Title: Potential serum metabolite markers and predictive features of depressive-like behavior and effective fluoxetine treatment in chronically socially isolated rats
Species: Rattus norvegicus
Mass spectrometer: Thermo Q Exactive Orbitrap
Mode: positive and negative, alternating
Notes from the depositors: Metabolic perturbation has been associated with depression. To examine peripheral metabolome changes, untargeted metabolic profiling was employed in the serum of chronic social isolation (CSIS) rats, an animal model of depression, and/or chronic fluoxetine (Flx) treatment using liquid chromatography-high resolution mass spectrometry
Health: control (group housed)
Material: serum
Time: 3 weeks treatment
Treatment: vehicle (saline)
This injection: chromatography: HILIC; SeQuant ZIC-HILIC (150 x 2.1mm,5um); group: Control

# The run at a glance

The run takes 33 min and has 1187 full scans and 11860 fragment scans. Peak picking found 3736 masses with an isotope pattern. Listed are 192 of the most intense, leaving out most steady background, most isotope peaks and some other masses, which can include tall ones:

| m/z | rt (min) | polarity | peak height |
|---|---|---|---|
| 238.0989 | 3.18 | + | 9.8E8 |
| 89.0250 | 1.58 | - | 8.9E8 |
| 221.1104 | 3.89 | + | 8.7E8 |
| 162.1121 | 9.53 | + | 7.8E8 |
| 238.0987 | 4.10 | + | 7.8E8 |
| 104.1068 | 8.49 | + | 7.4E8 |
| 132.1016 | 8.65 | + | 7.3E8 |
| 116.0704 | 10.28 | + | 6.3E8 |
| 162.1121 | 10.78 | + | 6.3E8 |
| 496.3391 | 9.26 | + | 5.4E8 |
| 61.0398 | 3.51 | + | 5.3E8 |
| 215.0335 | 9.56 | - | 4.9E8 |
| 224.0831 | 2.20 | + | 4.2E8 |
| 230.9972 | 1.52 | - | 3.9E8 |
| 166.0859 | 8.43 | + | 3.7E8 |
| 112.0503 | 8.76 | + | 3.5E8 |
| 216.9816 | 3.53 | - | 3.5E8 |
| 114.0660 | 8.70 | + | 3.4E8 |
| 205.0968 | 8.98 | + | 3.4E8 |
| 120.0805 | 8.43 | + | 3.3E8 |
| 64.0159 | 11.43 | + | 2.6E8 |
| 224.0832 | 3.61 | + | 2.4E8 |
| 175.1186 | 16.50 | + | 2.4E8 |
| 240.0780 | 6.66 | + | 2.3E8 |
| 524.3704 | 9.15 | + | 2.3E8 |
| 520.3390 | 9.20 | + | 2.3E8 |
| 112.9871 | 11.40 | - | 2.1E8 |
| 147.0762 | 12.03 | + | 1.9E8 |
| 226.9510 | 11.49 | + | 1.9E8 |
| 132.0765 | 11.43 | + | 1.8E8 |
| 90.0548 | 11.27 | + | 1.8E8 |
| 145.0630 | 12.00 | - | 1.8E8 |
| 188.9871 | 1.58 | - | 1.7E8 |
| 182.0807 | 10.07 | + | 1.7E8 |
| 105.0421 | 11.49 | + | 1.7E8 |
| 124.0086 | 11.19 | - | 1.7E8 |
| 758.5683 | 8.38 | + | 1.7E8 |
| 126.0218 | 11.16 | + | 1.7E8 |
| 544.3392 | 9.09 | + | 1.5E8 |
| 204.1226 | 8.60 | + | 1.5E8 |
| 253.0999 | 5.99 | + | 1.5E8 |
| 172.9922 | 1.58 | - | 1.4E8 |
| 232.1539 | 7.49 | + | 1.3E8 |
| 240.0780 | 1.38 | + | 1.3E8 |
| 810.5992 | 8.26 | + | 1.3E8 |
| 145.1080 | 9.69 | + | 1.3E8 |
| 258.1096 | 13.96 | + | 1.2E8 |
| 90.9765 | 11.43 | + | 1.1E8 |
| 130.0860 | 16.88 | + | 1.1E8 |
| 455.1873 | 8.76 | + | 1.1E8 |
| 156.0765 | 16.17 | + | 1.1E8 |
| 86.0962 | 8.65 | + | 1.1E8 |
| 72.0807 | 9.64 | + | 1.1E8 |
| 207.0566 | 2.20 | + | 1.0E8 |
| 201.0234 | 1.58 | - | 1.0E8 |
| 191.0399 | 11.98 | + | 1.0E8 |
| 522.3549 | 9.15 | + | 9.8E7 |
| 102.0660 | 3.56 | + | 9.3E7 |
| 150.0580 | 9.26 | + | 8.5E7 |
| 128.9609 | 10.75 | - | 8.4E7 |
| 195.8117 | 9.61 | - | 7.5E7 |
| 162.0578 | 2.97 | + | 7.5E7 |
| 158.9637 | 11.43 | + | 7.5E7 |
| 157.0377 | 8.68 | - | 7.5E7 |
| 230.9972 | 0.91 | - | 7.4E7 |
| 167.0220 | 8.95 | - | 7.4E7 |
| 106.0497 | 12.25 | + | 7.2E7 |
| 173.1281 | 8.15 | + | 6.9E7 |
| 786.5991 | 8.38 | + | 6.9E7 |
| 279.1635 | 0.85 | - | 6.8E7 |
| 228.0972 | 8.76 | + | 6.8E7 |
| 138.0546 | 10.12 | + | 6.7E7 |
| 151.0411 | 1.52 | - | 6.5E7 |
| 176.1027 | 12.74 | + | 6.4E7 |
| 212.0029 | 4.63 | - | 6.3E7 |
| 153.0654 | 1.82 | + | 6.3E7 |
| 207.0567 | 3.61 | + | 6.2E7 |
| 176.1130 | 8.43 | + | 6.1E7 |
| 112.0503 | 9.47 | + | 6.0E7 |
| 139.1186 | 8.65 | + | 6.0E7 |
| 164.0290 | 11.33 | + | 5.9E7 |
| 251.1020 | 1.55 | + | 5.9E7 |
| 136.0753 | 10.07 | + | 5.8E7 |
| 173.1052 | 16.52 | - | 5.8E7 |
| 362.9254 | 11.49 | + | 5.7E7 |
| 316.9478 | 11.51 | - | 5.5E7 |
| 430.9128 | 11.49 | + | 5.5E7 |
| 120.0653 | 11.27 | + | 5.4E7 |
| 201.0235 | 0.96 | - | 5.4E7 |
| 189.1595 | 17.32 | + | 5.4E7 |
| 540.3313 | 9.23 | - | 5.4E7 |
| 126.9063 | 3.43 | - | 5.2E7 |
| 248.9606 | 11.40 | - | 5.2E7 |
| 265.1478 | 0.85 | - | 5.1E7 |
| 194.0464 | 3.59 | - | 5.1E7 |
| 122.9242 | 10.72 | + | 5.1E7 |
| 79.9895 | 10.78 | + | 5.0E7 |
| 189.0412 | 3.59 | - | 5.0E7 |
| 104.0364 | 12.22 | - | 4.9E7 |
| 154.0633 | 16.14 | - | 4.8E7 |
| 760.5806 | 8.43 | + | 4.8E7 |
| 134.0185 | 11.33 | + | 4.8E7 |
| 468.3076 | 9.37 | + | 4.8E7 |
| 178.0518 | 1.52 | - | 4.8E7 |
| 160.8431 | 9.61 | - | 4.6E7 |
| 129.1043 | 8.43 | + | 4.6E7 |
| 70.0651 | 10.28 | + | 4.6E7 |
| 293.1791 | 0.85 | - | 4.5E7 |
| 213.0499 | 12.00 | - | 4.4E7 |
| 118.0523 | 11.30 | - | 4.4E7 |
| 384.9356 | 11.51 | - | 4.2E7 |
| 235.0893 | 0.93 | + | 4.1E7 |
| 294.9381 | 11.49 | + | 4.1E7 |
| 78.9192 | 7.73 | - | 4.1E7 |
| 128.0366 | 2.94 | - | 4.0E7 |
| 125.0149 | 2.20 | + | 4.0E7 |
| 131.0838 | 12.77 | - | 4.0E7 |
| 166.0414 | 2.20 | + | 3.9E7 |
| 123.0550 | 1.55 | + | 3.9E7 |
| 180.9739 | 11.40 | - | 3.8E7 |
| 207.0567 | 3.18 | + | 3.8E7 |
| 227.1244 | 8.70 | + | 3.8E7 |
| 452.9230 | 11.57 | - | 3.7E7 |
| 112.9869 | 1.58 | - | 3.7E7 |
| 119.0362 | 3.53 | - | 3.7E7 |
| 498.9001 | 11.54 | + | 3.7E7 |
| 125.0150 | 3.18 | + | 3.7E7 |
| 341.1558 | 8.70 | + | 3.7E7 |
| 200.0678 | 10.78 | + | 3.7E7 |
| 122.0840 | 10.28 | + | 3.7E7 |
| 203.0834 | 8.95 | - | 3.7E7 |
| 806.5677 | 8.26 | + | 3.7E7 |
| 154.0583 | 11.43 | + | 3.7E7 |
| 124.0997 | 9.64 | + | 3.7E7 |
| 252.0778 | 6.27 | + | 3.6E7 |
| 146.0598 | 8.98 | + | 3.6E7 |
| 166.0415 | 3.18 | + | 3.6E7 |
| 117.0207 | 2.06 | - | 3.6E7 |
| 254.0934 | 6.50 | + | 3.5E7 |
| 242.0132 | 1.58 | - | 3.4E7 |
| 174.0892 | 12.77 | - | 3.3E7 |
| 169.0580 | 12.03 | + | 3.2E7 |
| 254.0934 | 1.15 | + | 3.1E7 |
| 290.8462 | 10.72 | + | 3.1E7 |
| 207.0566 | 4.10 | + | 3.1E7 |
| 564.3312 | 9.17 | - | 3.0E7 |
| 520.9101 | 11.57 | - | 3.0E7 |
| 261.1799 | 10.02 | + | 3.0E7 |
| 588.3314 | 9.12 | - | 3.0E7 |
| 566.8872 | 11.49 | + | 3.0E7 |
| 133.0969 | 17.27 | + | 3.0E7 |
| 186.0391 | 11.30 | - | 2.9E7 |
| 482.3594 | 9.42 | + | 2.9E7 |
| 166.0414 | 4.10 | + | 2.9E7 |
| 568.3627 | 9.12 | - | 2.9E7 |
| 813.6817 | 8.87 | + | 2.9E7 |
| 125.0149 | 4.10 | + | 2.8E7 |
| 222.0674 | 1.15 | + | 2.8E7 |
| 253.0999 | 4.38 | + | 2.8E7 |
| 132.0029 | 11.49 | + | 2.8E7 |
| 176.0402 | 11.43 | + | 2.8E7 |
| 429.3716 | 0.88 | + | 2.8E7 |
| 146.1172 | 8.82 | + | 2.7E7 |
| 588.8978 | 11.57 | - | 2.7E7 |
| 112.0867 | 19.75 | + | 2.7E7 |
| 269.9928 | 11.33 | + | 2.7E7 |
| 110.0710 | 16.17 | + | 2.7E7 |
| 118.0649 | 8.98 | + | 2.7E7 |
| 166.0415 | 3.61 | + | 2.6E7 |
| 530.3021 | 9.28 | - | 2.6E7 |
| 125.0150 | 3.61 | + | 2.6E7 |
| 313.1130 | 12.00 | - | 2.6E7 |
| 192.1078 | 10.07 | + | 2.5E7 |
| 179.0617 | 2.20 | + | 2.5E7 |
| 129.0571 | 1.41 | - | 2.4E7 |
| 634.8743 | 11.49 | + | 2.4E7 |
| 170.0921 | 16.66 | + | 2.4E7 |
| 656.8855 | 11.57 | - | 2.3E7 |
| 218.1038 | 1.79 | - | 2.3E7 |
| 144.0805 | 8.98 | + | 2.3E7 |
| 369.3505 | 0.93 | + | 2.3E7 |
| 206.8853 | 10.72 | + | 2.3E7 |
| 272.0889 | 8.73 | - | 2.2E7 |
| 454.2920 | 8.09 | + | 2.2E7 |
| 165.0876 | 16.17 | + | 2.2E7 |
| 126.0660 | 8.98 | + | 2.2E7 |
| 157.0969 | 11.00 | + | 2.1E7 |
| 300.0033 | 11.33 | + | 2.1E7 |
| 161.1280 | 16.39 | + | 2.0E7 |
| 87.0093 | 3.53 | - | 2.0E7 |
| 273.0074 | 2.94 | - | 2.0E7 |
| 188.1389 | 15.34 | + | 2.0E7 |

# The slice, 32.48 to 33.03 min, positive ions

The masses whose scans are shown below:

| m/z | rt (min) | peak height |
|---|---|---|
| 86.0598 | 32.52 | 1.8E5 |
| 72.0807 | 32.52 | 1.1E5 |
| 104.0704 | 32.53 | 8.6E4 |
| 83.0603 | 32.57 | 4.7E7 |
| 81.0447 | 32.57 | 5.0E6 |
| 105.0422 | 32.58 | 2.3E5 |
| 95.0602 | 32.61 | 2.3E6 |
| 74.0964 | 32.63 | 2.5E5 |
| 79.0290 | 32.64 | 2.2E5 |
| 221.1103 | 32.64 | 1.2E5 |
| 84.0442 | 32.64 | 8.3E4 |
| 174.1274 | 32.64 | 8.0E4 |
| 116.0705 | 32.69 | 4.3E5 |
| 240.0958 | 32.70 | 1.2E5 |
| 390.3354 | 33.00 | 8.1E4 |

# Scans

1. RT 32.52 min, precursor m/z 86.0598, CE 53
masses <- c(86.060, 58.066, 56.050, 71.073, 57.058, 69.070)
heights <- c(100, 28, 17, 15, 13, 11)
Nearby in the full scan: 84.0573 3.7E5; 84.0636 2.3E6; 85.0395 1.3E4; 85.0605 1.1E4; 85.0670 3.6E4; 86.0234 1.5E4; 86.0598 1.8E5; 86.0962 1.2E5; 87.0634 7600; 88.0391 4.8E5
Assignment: Mass differences fit CO to 58.066, CH2O to 56.050. Assigned product ions: 58.066 C3H8N+, 56.050 C3H6N+. Likely formula C4H7NO ([M+H]+, ion C4H8NO+). Confidence 0.71.

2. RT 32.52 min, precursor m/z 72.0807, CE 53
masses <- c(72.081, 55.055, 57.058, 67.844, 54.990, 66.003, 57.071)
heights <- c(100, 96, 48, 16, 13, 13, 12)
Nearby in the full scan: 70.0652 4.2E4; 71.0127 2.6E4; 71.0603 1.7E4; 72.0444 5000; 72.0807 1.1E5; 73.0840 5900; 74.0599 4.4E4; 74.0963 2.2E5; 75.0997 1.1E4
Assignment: Mass differences fit NH3 to 55.055. Likely formula C4H9N ([M+H]+, ion C4H10N+). Confidence 0.83.

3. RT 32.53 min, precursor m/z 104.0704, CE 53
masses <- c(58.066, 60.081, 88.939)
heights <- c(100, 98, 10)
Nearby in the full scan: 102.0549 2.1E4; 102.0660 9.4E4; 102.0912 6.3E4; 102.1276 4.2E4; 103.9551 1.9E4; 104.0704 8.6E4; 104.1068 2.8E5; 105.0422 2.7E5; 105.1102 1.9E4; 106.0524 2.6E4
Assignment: Mass differences fit CO2 to 60.081, CH2O2 to 58.066. Assigned product ions: 60.081 C3H10N+, 58.066 C3H8N+. Likely formula C4H9NO2 ([M+H]+, ion C4H10NO2+). Confidence 0.76. Likely class: Carboxylic acids and derivatives. The spectrum may be mixed.
Structure candidates for C4H9NO2 [M+H]+, most likely first: Dimethylglycine, CN(C)CC(=O)O, p=0.27 | N-Ethylglycine, CCNCC(=O)O, p=0.09 | 3-amino-1-hydroxybutan-2-one, CC(N)C(=O)CO, p=0.04 | not listed, p=0.60

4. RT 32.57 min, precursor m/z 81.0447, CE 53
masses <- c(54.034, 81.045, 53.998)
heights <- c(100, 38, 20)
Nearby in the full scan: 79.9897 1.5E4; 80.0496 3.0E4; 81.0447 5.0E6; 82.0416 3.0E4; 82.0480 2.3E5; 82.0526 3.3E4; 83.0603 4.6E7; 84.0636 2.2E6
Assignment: Mass differences fit HCN to 54.034. Likely formula C4H4N2 ([M+H]+, ion C4H5N2+). Confidence 0.88.
Structure candidates for C4H4N2 [M+H]+, most likely first: Pyrimidine, c1cncnc1, p=0.29 | Pyridazine, c1ccnnc1, p=0.07 | Pyrazine, c1cnccn1, p=0.07 | not listed, p=0.57

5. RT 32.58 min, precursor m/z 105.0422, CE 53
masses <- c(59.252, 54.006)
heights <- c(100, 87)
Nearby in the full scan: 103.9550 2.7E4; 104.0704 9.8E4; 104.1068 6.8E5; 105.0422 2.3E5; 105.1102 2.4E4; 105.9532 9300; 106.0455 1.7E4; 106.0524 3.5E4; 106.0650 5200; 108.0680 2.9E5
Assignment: Best ion formula, uncertain: C4H6N2Na+. This ion alone may not settle the call.

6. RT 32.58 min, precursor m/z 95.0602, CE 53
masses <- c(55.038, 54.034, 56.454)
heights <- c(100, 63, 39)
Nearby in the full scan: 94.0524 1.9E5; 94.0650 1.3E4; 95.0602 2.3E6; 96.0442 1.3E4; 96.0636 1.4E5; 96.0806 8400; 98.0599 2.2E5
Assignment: Ion formula C5H7N2+; adduct and structure open. Some main peaks are unassigned, so the spectrum may be mixed.

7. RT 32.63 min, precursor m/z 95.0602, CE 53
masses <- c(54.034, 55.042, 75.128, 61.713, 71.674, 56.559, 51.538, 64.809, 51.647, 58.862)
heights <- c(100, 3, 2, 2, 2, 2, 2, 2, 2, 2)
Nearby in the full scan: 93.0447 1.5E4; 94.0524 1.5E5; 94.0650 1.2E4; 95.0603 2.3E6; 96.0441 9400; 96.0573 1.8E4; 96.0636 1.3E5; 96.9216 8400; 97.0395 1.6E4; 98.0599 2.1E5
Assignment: Ion formula C5H7N2+; adduct and structure open. Confidence 1.00.

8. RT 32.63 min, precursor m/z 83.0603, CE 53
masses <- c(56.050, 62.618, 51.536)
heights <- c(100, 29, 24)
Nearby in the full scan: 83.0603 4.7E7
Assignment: Mass differences fit HCN to 56.050. Likely formula C4H6N2 ([M+H]+, ion C4H7N2+). This scan alone may not settle the call. Confidence 0.82.
Structure candidates for C4H6N2 [M+H]+, most likely first: Fomepizole, Cc1cn[nH]c1, p=0.19 | 1-Methylimidazole, Cn1ccnc1, p=0.04 | not listed, p=0.77

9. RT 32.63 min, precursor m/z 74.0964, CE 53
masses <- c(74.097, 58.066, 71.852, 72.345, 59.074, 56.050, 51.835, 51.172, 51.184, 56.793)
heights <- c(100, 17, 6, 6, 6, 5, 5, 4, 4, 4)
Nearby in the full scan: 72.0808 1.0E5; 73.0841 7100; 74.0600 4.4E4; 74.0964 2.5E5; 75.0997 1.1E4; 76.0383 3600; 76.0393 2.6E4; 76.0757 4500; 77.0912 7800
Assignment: Ion formula C4H12N+; adduct and structure open.

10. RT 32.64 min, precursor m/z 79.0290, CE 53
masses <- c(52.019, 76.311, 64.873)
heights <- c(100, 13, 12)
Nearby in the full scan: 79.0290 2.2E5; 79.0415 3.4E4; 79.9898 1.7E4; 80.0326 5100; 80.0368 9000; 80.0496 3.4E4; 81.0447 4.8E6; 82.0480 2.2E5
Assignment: Mass differences fit HCN to 52.019. Ion formula C4H3N2+; adduct and structure open. This scan alone may not settle the call. Confidence 0.98.

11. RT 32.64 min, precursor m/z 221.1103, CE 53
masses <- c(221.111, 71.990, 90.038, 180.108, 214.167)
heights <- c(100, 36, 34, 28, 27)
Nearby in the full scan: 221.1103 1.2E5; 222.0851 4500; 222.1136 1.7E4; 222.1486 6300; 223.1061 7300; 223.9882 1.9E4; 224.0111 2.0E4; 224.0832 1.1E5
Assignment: Assigned ions: 90.038 C3H8NS+, 71.990 C2H2NS+. Likely Xylazine, Cc1cccc(C)c1NC1=NCCCS1 (C12H16N2S, [M+H]+). Confidence 0.71. Likely class: Benzene and substituted derivatives.
Structure candidates for C12H16N2S [M+H]+, most likely first: Xylazine, Cc1cccc(C)c1NC1=NCCCS1, p=0.71 | N-(3,5-dimethylphenyl)-5,6-dihydro-4H-1,3-thiazin-2-amine, Cc1cc(C)cc(NC2=NCCCS2)c1, p=0.04 | N-(2,5-dimethylphenyl)-5,6-dihydro-4H-1,3-thiazin-2-amine, Cc1ccc(C)c(NC2=NCCCS2)c1, p=0.04 | not listed, p=0.21

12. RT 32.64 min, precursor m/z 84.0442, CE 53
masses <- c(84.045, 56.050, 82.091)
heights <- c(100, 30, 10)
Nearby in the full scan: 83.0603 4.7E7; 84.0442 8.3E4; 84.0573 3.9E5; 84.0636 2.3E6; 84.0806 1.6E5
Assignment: Mass differences fit CO to 56.050. Likely formula C4H5NO ([M+H]+, ion C4H6NO+). Confidence 0.88. The spectrum may be mixed.

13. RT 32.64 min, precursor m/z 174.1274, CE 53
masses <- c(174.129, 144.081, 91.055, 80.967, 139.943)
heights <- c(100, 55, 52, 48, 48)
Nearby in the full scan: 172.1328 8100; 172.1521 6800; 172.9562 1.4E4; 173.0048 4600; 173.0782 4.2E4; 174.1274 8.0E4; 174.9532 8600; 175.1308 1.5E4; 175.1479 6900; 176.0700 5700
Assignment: Likely formula C12H15N ([M+H]+, ion C12H16N+). Confidence 0.77.
Structure candidates, most likely first: C#CCNC(C)Cc1ccccc1 as [M+H]+, p=0.34 | 1,2,3,4-tetramethyl-3H-indol-1-ium, CC1=[N+](C)c2cccc(C)c2C1C as [M]+, p=0.04 | not listed, p=0.62

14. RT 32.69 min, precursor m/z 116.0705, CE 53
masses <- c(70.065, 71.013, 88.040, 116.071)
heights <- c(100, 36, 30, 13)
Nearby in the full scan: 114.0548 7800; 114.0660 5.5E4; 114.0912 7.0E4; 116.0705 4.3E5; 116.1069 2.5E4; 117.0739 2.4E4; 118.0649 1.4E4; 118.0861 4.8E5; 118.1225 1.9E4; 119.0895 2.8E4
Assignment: Mass differences fit C2H4 to 88.040, C2H7N to 71.013, CH2O2 to 70.065. Tentatively Proline, O=C(O)C1CCCN1 (C5H9NO2, [M+H]+). Confidence 0.59. Likely class: Carboxylic acids and derivatives.
Structure candidates for C5H9NO2 [M+H]+, most likely first: Proline, O=C(O)C1CCCN1, p=0.59 | not listed, p=0.41

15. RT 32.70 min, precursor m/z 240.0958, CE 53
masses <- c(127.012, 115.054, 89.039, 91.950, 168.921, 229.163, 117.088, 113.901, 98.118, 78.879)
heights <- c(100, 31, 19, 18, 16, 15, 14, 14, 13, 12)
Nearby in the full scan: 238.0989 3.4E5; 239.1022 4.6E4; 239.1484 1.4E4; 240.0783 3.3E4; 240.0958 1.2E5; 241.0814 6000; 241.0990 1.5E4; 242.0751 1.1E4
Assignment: Ion formula C13H17ClNO+; adduct and structure open. What was isolated is the M+2 isotope of that ion.

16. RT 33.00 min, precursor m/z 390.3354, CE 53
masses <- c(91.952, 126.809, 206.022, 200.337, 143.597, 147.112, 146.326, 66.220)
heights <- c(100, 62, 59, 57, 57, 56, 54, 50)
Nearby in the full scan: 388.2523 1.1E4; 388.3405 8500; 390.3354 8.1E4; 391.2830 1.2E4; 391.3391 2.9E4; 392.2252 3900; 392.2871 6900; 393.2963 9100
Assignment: Ion formula C25H44NO2+; adduct and structure open. This scan alone may not settle the call. Some main peaks are unassigned, so the spectrum may be mixed.

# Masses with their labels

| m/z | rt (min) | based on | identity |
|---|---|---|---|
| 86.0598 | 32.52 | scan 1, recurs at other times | probably C4H7NO [M+H]+ (perhaps background, or a peak's tail) |
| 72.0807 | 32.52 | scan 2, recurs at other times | probably C4H9N [M+H]+ (perhaps background, or a peak's tail) |
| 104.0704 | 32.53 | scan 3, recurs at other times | probably C4H9NO2 [M+H]+ (the spectrum may be mixed) (perhaps background, or a peak's tail) |
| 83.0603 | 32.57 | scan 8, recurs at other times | probably C4H6N2 [M+H]+ (perhaps background, or a peak's tail) |
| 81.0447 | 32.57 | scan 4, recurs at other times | probably C4H4N2 [M+H]+ (perhaps background, or a peak's tail) |
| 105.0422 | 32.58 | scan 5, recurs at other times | tentatively C4H6N2Na+ (perhaps background, or a peak's tail) |
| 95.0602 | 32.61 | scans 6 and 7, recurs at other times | probably C5H7N2+ (the spectrum may be mixed) (perhaps background, or a peak's tail) |
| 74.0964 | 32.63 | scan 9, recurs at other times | probably C4H12N+ (perhaps background, or a peak's tail) |
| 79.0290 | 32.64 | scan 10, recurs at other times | probably C4H3N2+ (perhaps background, or a peak's tail) |
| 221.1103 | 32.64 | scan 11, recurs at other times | likely Xylazine, C12H16N2S [M+H]+ (perhaps background, or a peak's tail) |
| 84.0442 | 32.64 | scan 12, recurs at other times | probably C4H5NO [M+H]+ (the spectrum may be mixed) (perhaps background, or a peak's tail) |
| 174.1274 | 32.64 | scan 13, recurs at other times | probably C12H15N [M+H]+ (perhaps background, or a peak's tail) |
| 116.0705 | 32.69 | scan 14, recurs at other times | tentatively Proline, C5H9NO2 [M+H]+ (perhaps background, or a peak's tail) |
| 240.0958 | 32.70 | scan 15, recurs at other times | perhaps an isotope peak of C13H17ClNO+ (perhaps background, or a peak's tail) |
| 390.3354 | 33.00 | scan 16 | probably C25H44NO2+ (the spectrum may be mixed) |